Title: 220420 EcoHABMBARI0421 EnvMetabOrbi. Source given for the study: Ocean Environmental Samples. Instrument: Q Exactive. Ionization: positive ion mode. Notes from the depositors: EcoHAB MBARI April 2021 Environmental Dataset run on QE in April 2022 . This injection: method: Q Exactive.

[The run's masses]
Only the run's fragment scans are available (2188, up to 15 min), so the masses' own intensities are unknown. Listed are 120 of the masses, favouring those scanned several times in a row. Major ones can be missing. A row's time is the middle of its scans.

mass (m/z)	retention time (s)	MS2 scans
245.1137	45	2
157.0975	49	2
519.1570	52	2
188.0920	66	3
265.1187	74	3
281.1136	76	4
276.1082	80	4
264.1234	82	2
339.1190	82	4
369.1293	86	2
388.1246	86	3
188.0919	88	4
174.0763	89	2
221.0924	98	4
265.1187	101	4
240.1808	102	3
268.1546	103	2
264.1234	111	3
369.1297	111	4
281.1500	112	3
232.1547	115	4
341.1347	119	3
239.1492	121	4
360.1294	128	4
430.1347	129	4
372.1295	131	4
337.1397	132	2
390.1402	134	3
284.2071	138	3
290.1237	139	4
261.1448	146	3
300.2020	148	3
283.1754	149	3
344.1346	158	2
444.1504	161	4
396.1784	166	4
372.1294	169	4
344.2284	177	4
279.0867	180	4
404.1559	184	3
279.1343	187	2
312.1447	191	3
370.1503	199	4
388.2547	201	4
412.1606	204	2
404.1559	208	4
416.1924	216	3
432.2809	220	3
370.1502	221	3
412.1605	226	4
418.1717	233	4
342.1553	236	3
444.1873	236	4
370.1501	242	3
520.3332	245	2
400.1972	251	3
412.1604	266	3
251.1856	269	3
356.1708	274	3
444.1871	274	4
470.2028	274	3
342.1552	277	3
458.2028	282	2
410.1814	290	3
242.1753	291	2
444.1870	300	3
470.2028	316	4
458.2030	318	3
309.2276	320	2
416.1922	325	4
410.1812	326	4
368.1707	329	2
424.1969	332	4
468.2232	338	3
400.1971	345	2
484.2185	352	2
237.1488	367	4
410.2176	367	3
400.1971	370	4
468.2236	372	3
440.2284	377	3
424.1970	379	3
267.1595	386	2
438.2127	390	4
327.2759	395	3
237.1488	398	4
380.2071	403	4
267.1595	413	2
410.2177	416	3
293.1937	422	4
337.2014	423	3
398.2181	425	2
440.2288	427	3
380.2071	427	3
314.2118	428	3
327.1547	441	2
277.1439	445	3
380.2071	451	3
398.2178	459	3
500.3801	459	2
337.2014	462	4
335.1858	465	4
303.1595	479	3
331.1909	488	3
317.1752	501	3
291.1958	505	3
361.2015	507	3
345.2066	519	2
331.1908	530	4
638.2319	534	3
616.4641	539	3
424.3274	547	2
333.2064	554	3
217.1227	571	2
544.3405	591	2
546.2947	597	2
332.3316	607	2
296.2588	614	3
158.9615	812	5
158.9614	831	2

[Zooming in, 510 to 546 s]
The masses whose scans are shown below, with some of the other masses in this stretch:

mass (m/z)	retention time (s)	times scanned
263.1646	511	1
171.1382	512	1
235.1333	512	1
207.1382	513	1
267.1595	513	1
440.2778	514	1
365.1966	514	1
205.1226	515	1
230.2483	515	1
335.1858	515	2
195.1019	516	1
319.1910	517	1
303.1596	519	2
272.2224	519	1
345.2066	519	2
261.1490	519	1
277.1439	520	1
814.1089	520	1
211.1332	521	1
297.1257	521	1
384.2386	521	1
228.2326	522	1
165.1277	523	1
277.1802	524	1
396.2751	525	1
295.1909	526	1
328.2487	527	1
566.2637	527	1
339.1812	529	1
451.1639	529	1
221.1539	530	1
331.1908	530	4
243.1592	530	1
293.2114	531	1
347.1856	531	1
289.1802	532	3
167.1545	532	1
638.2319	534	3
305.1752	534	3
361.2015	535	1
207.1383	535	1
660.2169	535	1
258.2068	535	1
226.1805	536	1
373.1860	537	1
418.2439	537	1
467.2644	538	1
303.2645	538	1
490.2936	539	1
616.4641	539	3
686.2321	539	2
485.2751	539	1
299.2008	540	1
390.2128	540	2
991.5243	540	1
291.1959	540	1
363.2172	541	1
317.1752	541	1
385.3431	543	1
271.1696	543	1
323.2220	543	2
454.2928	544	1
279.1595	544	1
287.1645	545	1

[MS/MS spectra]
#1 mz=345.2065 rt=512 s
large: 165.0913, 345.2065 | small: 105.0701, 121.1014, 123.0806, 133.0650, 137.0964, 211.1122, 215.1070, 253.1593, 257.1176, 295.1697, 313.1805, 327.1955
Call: Ion formula C21H29O4+; adduct and structure open. (p = 1.00).
Peaks: 105.0701 = C8H9+; 121.1014 = C9H13+; 123.0806 = C8H11O+; 133.0650 = C9H9O+; 137.0964 = C9H13O+; 165.0913 = C10H13O2+; 211.1122 = C15H15O+; 215.1070 = C14H15O2+; 253.1593 = C18H21O+; 257.1176 = C16H17O3+; 295.1697 = C20H23O2+; 313.1805 = C20H25O3+; 327.1955 = C21H27O3+; 345.2065 = precursor

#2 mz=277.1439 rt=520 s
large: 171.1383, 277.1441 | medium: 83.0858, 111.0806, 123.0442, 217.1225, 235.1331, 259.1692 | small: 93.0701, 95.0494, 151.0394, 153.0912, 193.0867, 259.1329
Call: Ion formula C16H21O4+; adduct and structure open. (p = 0.99).
Peaks: 83.0858 = C6H11+; 93.0701 = C7H9+; 95.0494 = C6H7O+; 111.0806 = C7H11O+; 123.0442 = C7H7O2+; 151.0394 = C8H7O3+; 153.0912 = C9H13O2+; 193.0867 = C11H13O3+; 217.1225 = C14H17O2+; 235.1331 = C14H19O3+; 259.1329 = C16H19O3+; 277.1441 = precursor

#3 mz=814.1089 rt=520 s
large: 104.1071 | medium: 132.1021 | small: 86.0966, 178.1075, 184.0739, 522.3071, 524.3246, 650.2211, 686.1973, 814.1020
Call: By mass alone: 132.1021 C6H14NO2+, 104.1071 C5H14NO+, 86.0966 C5H12N+. Often a marker: 104.1071 (choline); isomers are possible.

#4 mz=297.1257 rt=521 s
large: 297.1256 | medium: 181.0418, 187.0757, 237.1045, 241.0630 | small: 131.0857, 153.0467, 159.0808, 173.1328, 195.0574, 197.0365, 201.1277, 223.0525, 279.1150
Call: Best ion formula, uncertain: C16H22ClO3+. (p = 0.65).
Peaks: 131.0857 = C10H11+; 153.0467 = C9H10Cl+; 159.0808 = C11H11O+; 173.1328 = C13H17+; 181.0418 = C10H10ClO+; 195.0574 = C11H12ClO+; 197.0365 = C10H10ClO2+; 201.1277 = C14H17O+; 223.0525 = C12H12ClO2+; 237.1045 = C14H18ClO+; 241.0630 = C12H14ClO3+; 279.1150 = C16H20ClO2+; 297.1256 = precursor

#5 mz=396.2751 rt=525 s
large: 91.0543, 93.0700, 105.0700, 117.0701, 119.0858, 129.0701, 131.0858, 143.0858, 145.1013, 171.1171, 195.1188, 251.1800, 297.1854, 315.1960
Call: Ion C22H38NO5+, likely [M+NH4]+ of C22H34O5; structure open. (p = 0.83).
Peaks: 91.0543 = C7H7+; 93.0700 = C7H9+; 105.0700 = C8H9+; 117.0701 = C9H9+; 119.0858 = C9H11+; 129.0701 = C10H9+; 131.0858 = C10H11+; 143.0858 = C11H11+; 145.1013 = C11H13+; 171.1171 = C13H15+; 251.1800 = C19H23+; 297.1854 = C20H25O2+; 315.1960 = C20H27O3+

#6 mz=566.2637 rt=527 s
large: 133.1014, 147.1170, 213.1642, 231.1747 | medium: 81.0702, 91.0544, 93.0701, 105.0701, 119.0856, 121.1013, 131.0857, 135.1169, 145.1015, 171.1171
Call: A weak lead: SQMG 16:4, C25H40O11S, [M+NH4]+. (p = 0.56).
Peaks: 81.0702 = C6H9+; 91.0544 = C7H7+; 93.0701 = C7H9+; 105.0701 = C8H9+; 119.0856 = C9H11+; 121.1013 = C9H13+; 131.0857 = C10H11+; 133.1014 = C10H13+; 135.1169 = C10H15+; 145.1015 = C11H13+; 147.1170 = C11H15+; 171.1171 = C13H15+; 213.1642 = C16H21+; 231.1747 = C16H23O+

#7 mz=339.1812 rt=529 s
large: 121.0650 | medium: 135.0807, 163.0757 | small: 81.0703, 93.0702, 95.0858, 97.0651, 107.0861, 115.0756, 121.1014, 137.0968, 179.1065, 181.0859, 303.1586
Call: Candidate ion formulas, none certain: C18H27O6+ 0.88. Top candidate: [M+H]+ of C18H26O6. If C18H27O6+: peaks explained: 303.1586 C18H23O4+, 181.0859 C10H13O3+, 179.1065 C11H15O2+, 163.0757 C10H11O2+, 137.0968 C9H13O+, 135.0807 C9H11O+, 121.1014 C9H13+, 121.0650 C8H9O+, 115.0756 C6H11O2+, 107.0861 C8H11+, 97.0651 C6H9O+, 95.0858 C7H11+, 93.0702 C7H9+, 81.0703 C6H9+. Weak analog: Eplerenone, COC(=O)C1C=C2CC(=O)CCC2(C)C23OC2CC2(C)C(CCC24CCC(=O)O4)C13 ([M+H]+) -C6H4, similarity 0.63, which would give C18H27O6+.

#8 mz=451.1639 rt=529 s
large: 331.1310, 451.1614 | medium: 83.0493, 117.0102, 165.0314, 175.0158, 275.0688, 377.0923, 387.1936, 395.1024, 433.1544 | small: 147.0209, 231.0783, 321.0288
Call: Precursor loses H2O to 433.1544, C4H8 to 395.1024. By mass alone: 83.0493 C5H7O+.

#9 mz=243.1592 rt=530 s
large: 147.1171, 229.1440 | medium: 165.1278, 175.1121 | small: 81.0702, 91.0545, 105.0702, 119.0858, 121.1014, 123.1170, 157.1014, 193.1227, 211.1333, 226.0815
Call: A weak lead: FA 12:2;O2 methyl ester, C13H22O4, [M+H]+. (p = 0.55).
Peaks: 81.0702 = C6H9+; 91.0545 = C7H7+; 105.0702 = C8H9+; 119.0858 = C9H11+; 121.1014 = C9H13+; 123.1170 = C9H15+; 147.1171 = C11H15+; 157.1014 = C12H13+; 165.1278 = C11H17O+; 175.1121 = C12H15O+; 193.1227 = C12H17O2+; 211.1333 = C12H19O3+; 229.1440 = C12H21O4+

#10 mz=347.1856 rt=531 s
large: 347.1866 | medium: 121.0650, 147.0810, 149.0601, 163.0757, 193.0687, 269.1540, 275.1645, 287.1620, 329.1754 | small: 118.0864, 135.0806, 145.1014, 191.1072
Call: Ion formula C20H27O5+; adduct and structure open. (p = 0.99).
Candidates for C20H28O6 [M+H-H2O]+, with the chance of each: Terpentecin, CC1=CCCC2C1(C)C(=O)C(O)C(C)C2(C)CC(O)C1(C(=O)C=O)CO1, p=0.19; none of these, p=0.81
Peaks: 121.0650 = C8H9O+; 135.0806 = C9H11O+; 145.1014 = C11H13+; 147.0810 = C10H11O+; 149.0601 = C9H9O2+; 163.0757 = C10H11O2+; 191.1072 = C12H15O2+; 269.1540 = C18H21O2+; 275.1645 = C17H23O3+; 329.1754 = C20H25O4+; 347.1866 = precursor

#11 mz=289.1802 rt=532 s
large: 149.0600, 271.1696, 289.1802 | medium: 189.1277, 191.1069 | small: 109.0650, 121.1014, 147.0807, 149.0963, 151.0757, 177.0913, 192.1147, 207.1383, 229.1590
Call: Ion formula C18H25O3+; adduct and structure open. (p = 1.00).
Peaks: 109.0650 = C7H9O+; 121.1014 = C9H13+; 147.0807 = C10H11O+; 149.0600 = C9H9O2+; 149.0963 = C10H13O+; 151.0757 = C9H11O2+; 177.0913 = C11H13O2+; 189.1277 = C13H17O+; 191.1069 = C12H15O2+; 207.1383 = C13H19O2+; 229.1590 = C16H21O+; 271.1696 = C18H23O2+; 289.1802 = precursor

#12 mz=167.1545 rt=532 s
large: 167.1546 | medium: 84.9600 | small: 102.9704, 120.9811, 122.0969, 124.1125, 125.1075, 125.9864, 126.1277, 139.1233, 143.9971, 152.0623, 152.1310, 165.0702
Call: Best ion formula, uncertain: C10H19N2+. This spectrum alone may not be enough to confirm it.

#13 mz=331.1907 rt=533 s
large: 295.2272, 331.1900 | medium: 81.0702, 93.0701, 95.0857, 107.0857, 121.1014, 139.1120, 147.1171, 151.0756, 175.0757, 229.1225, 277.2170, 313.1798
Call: Ion formula C20H27O4+; adduct and structure open. (p = 0.99).
Peaks: 81.0702 = C6H9+; 93.0701 = C7H9+; 95.0857 = C7H11+; 107.0857 = C8H11+; 121.1014 = C9H13+; 139.1120 = C9H15O+; 147.1171 = C11H15+; 151.0756 = C9H11O2+; 175.0757 = C11H11O2+; 229.1225 = C15H17O2+; 313.1798 = C20H25O3+; 331.1900 = precursor

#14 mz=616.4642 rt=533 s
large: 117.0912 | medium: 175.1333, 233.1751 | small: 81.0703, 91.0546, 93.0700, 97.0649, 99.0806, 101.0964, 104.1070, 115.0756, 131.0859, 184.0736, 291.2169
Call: [M+NH4]+ of C30H62O11: PPG (10), CC(O)COC(C)COC(C)COC(C)COC(C)COC(C)COC(C)COC(C)COC(C)COC(C)CO, or an isomer much like it. (p = 0.93). Likely class: Organooxygen compounds.
Candidates for C30H62O11 [M+NH4]+, with the chance of each: PPG (10), CC(O)COC(C)COC(C)COC(C)COC(C)COC(C)COC(C)COC(C)COC(C)COC(C)CO, p=0.47; CC(O)COC(C)COC(C)COC(C)COC(C)COCC(C)OCC(C)OCC(C)OCC(C)OCC(C)O, p=0.10; none of these, p=0.43
Peaks: 99.0806 = C6H11O+; 115.0756 = C6H11O2+; 117.0912 = C6H13O2+; 175.1333 = C9H19O3+; 233.1751 = C12H25O4+

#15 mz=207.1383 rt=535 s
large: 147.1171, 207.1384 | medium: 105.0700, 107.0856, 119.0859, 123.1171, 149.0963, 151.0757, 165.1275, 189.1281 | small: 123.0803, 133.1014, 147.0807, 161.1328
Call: Appears at about the same time as scan 9, and the two masses fit one molecule, C13H22O4, as [M+H]+ there and [M+H-2H2O]+ here. That would make the ion C13H19O2+.
Peaks: 105.0700 = C8H9+; 107.0856 = C8H11+; 119.0859 = C9H11+; 123.0803 = C8H11O+; 123.1171 = C9H15+; 133.1014 = C10H13+; 147.0807 = C10H11O+; 147.1171 = C11H15+; 149.0963 = C10H13O+; 151.0757 = C9H11O2+; 161.1328 = C12H17+; 165.1275 = C11H17O+; 189.1281 = C13H17O+; 207.1384 = precursor

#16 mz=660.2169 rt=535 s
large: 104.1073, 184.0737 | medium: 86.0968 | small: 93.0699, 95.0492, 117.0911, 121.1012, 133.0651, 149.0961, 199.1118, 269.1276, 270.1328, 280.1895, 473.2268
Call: By mass alone: 149.0961 C10H13O+, 121.1012 C9H13+, 117.0911 C6H13O2+, 104.1073 C5H14NO+, 95.0492 C6H7O+, 93.0699 C7H9+, 86.0968 C5H12N+. Often a marker: 104.1073 (choline); isomers are possible.

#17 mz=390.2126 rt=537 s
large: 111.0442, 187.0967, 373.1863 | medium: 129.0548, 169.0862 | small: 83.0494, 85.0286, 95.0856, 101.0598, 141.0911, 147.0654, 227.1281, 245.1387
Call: Ion formula C18H32NO8+; adduct and structure open. (p = 1.00). Likely class: Carboxylic acids and derivatives.
Peaks: 83.0494 = C5H7O+; 101.0598 = C5H9O2+; 111.0442 = C6H7O2+; 129.0548 = C6H9O3+; 169.0862 = C9H13O3+; 187.0967 = C9H15O4+; 227.1281 = C12H19O4+; 245.1387 = C12H21O5+; 373.1863 = C18H29O8+

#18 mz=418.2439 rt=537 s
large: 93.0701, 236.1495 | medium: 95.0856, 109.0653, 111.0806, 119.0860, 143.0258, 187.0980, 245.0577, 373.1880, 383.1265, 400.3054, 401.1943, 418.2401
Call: Best ion formula, uncertain: C20H36NO8+. (p = 0.59).
Peaks: 93.0701 = C7H9+; 95.0856 = C7H11+; 109.0653 = C7H9O+; 111.0806 = C7H11O+; 119.0860 = C9H11+; 236.1495 = C10H22NO5+; 418.2401 = precursor

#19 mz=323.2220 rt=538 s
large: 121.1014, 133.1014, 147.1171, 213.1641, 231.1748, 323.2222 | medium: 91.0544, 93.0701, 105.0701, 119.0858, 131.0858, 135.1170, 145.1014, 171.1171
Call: Ion formula C19H31O4+; adduct and structure open. (p = 1.00).
Peaks: 91.0544 = C7H7+; 93.0701 = C7H9+; 105.0701 = C8H9+; 119.0858 = C9H11+; 121.1014 = C9H13+; 131.0858 = C10H11+; 133.1014 = C10H13+; 135.1170 = C10H15+; 145.1014 = C11H13+; 147.1171 = C11H15+; 171.1171 = C13H15+; 213.1641 = C16H21+; 231.1748 = C16H23O+; 323.2222 = precursor

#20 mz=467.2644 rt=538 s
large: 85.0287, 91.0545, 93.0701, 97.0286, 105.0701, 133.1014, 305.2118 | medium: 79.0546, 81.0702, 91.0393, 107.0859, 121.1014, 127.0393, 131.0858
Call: Probably MGMG 16:4, C25H40O9, as [M+H-H2O]+. (p = 0.77).
Peaks: 79.0546 = C6H7+; 81.0702 = C6H9+; 85.0287 = C4H5O2+; 91.0393 = C3H7O3+; 91.0545 = C7H7+; 93.0701 = C7H9+; 97.0286 = C5H5O2+; 105.0701 = C8H9+; 107.0859 = C8H11+; 121.1014 = C9H13+; 127.0393 = C6H7O3+; 131.0858 = C10H11+; 133.1014 = C10H13+; 305.2118 = C19H29O3+

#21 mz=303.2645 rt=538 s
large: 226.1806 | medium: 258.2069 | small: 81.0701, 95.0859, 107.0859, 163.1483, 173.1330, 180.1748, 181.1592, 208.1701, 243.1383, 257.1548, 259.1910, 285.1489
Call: Best ion formula, uncertain: C16H35N2O3+. (p = 0.60).
Peaks: 81.0701 = C6H9+; 107.0859 = C8H11+; 163.1483 = C12H19+; 208.1701 = C13H22NO+; 226.1806 = C13H24NO2+; 258.2069 = C14H28NO3+

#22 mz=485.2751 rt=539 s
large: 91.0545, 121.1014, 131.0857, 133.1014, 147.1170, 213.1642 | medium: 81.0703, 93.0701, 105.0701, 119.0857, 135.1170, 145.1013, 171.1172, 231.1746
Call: A weak lead: MGMG 16:4, C25H40O9, [M+H]+. (p = 0.60).
Peaks: 81.0703 = C6H9+; 91.0545 = C7H7+; 93.0701 = C7H9+; 105.0701 = C8H9+; 119.0857 = C9H11+; 121.1014 = C9H13+; 131.0857 = C10H11+; 133.1014 = C10H13+; 135.1170 = C10H15+; 145.1013 = C11H13+; 147.1170 = C11H15+; 171.1172 = C13H15+; 213.1642 = C16H21+; 231.1746 = C16H23O+

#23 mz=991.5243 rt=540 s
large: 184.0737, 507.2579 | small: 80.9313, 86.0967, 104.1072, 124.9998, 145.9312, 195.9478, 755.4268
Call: Elutes with scan 20, and the two masses fit one molecule, C25H40O9, as [M+H-H2O]+ there and [2M+Na]+ here. From this scan alone: By mass alone: 104.1072 C5H14NO+, 86.0967 C5H12N+.

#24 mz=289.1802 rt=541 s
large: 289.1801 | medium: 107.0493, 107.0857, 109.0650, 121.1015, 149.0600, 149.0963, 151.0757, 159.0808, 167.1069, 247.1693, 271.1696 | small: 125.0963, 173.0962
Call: Ion formula C18H25O3+; adduct and structure open. (p = 0.99).
Peaks: 107.0493 = C7H7O+; 107.0857 = C8H11+; 109.0650 = C7H9O+; 121.1015 = C9H13+; 125.0963 = C8H13O+; 149.0600 = C9H9O2+; 149.0963 = C10H13O+; 151.0757 = C9H11O2+; 159.0808 = C11H11O+; 167.1069 = C10H15O2+; 173.0962 = C12H13O+; 247.1693 = C16H23O2+; 271.1696 = C18H23O2+; 289.1801 = precursor

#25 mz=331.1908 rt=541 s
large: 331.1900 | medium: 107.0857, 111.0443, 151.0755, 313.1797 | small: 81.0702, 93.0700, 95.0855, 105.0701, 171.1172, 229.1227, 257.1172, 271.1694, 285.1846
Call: Ion formula C20H27O4+; adduct and structure open. (p = 1.00).
Peaks: 81.0702 = C6H9+; 93.0700 = C7H9+; 95.0855 = C7H11+; 105.0701 = C8H9+; 107.0857 = C8H11+; 111.0443 = C6H7O2+; 151.0755 = C9H11O2+; 171.1172 = C13H15+; 229.1227 = C15H17O2+; 257.1172 = C16H17O3+; 271.1694 = C18H23O2+; 285.1846 = C19H25O2+; 313.1797 = C20H25O3+; 331.1900 = precursor

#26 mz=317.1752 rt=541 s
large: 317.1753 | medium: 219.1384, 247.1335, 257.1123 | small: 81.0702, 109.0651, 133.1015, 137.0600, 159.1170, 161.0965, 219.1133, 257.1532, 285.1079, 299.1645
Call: Ion formula C19H25O4+; adduct and structure open. (p = 1.00).
Peaks: 81.0702 = C6H9+; 109.0651 = C7H9O+; 133.1015 = C10H13+; 137.0600 = C8H9O2+; 159.1170 = C12H15+; 161.0965 = C11H13O+; 219.1384 = C14H19O2+; 247.1335 = C15H19O3+; 257.1532 = C17H21O2+; 299.1645 = C19H23O3+; 317.1753 = precursor

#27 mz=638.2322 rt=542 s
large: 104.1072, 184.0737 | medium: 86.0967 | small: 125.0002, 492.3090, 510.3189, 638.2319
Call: By mass alone: 104.1072 C5H14NO+, 86.0967 C5H12N+. Often a marker: 104.1072 (choline); isomers are possible.

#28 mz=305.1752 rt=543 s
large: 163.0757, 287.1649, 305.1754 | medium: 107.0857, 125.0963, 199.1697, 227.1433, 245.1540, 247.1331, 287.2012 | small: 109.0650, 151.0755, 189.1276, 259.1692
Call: Ion formula C18H25O4+; adduct and structure open. (p = 1.00).
Peaks: 107.0857 = C8H11+; 109.0650 = C7H9O+; 125.0963 = C8H13O+; 151.0755 = C9H11O2+; 163.0757 = C10H11O2+; 189.1276 = C13H17O+; 227.1433 = C16H19O+; 245.1540 = C16H21O2+; 247.1331 = C15H19O3+; 259.1692 = C17H23O2+; 287.1649 = C18H23O3+; 305.1754 = precursor

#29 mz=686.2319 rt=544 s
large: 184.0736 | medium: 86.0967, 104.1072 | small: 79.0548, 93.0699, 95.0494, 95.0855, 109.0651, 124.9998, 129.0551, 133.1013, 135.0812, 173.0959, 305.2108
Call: By mass alone: 104.1072 C5H14NO+, 93.0699 C7H9+, 86.0967 C5H12N+. Often a marker: 104.1072 (choline); isomers are possible.

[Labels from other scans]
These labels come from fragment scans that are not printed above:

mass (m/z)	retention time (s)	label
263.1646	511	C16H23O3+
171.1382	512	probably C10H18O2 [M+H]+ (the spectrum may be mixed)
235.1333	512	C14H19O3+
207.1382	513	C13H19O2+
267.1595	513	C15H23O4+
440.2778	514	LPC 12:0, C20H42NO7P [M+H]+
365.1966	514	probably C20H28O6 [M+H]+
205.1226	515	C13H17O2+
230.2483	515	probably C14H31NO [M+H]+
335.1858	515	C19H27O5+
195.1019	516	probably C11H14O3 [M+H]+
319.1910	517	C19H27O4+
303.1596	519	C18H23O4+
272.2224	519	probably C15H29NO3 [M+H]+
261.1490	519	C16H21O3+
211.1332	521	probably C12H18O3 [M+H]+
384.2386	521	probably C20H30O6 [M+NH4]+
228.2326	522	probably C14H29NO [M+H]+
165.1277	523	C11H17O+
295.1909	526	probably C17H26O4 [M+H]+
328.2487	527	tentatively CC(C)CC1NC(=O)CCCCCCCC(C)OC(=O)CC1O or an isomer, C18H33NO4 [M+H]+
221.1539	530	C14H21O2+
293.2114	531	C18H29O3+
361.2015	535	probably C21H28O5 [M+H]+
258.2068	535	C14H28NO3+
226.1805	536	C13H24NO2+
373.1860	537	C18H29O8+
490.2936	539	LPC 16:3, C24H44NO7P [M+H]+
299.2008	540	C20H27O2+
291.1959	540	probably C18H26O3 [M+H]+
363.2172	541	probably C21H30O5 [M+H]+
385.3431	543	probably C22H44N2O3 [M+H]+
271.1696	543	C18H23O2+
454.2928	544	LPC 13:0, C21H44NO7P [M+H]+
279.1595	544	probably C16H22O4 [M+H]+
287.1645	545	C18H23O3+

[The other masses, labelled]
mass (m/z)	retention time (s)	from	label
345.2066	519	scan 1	C21H29O4+
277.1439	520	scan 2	C16H21O4+
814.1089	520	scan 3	unknown
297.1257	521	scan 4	tentatively C16H22ClO3+
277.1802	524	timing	probably [M+H-H2O]+ of the molecule that gives 295.1909 (C17H26O4)
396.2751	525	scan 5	probably C22H34O5 [M+NH4]+
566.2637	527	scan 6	tentatively SQMG 16:4, C25H40O11S [M+NH4]+
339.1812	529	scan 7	unknown
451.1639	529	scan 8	unknown
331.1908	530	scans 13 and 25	C20H27O4+
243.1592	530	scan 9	tentatively FA 12:2;O2 methyl ester, C13H22O4 [M+H]+
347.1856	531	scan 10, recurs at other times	C20H27O5+ (perhaps background, or a peak's tail)
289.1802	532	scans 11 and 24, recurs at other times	C18H25O3+ (perhaps background, or a peak's tail)
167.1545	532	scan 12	tentatively C10H19N2+
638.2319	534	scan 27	unknown
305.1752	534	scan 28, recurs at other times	C18H25O4+ (perhaps background, or a peak's tail)
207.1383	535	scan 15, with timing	probably [M+H-2H2O]+ of the molecule that gives 243.1592 (tentatively FA 12:2;O2 methyl ester)
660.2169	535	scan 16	unknown
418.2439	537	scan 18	tentatively C20H36NO8+
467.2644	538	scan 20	likely MGMG 16:4, C25H40O9 [M+H-H2O]+
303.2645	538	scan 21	tentatively C16H35N2O3+
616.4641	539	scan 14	PPG (10) or an isomer, C30H62O11 [M+NH4]+, usually a lab contaminant
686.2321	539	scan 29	unknown
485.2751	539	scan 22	tentatively MGMG 16:4, C25H40O9 [M+H]+
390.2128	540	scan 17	C18H32NO8+
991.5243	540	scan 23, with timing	probably [2M+Na]+ of the molecule that gives 467.2644 (likely MGMG 16:4)
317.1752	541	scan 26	C19H25O4+
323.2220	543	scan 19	C19H31O4+

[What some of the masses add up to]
- At 526 s, 2 masses probably come from one molecule, C17H26O4: 295.1909 [M+H]+ and 277.1802 [M+H-H2O]+.
- At 530 s, 2 masses probably come from one molecule, tentatively FA 12:2;O2 methyl ester (C13H22O4): 243.1592 [M+H]+ and 207.1383 [M+H-2H2O]+.
- At 538 s, 2 masses probably come from one molecule, likely MGMG 16:4 (C25H40O9): 467.2644 [M+H-H2O]+ and 991.5243 [2M+Na]+.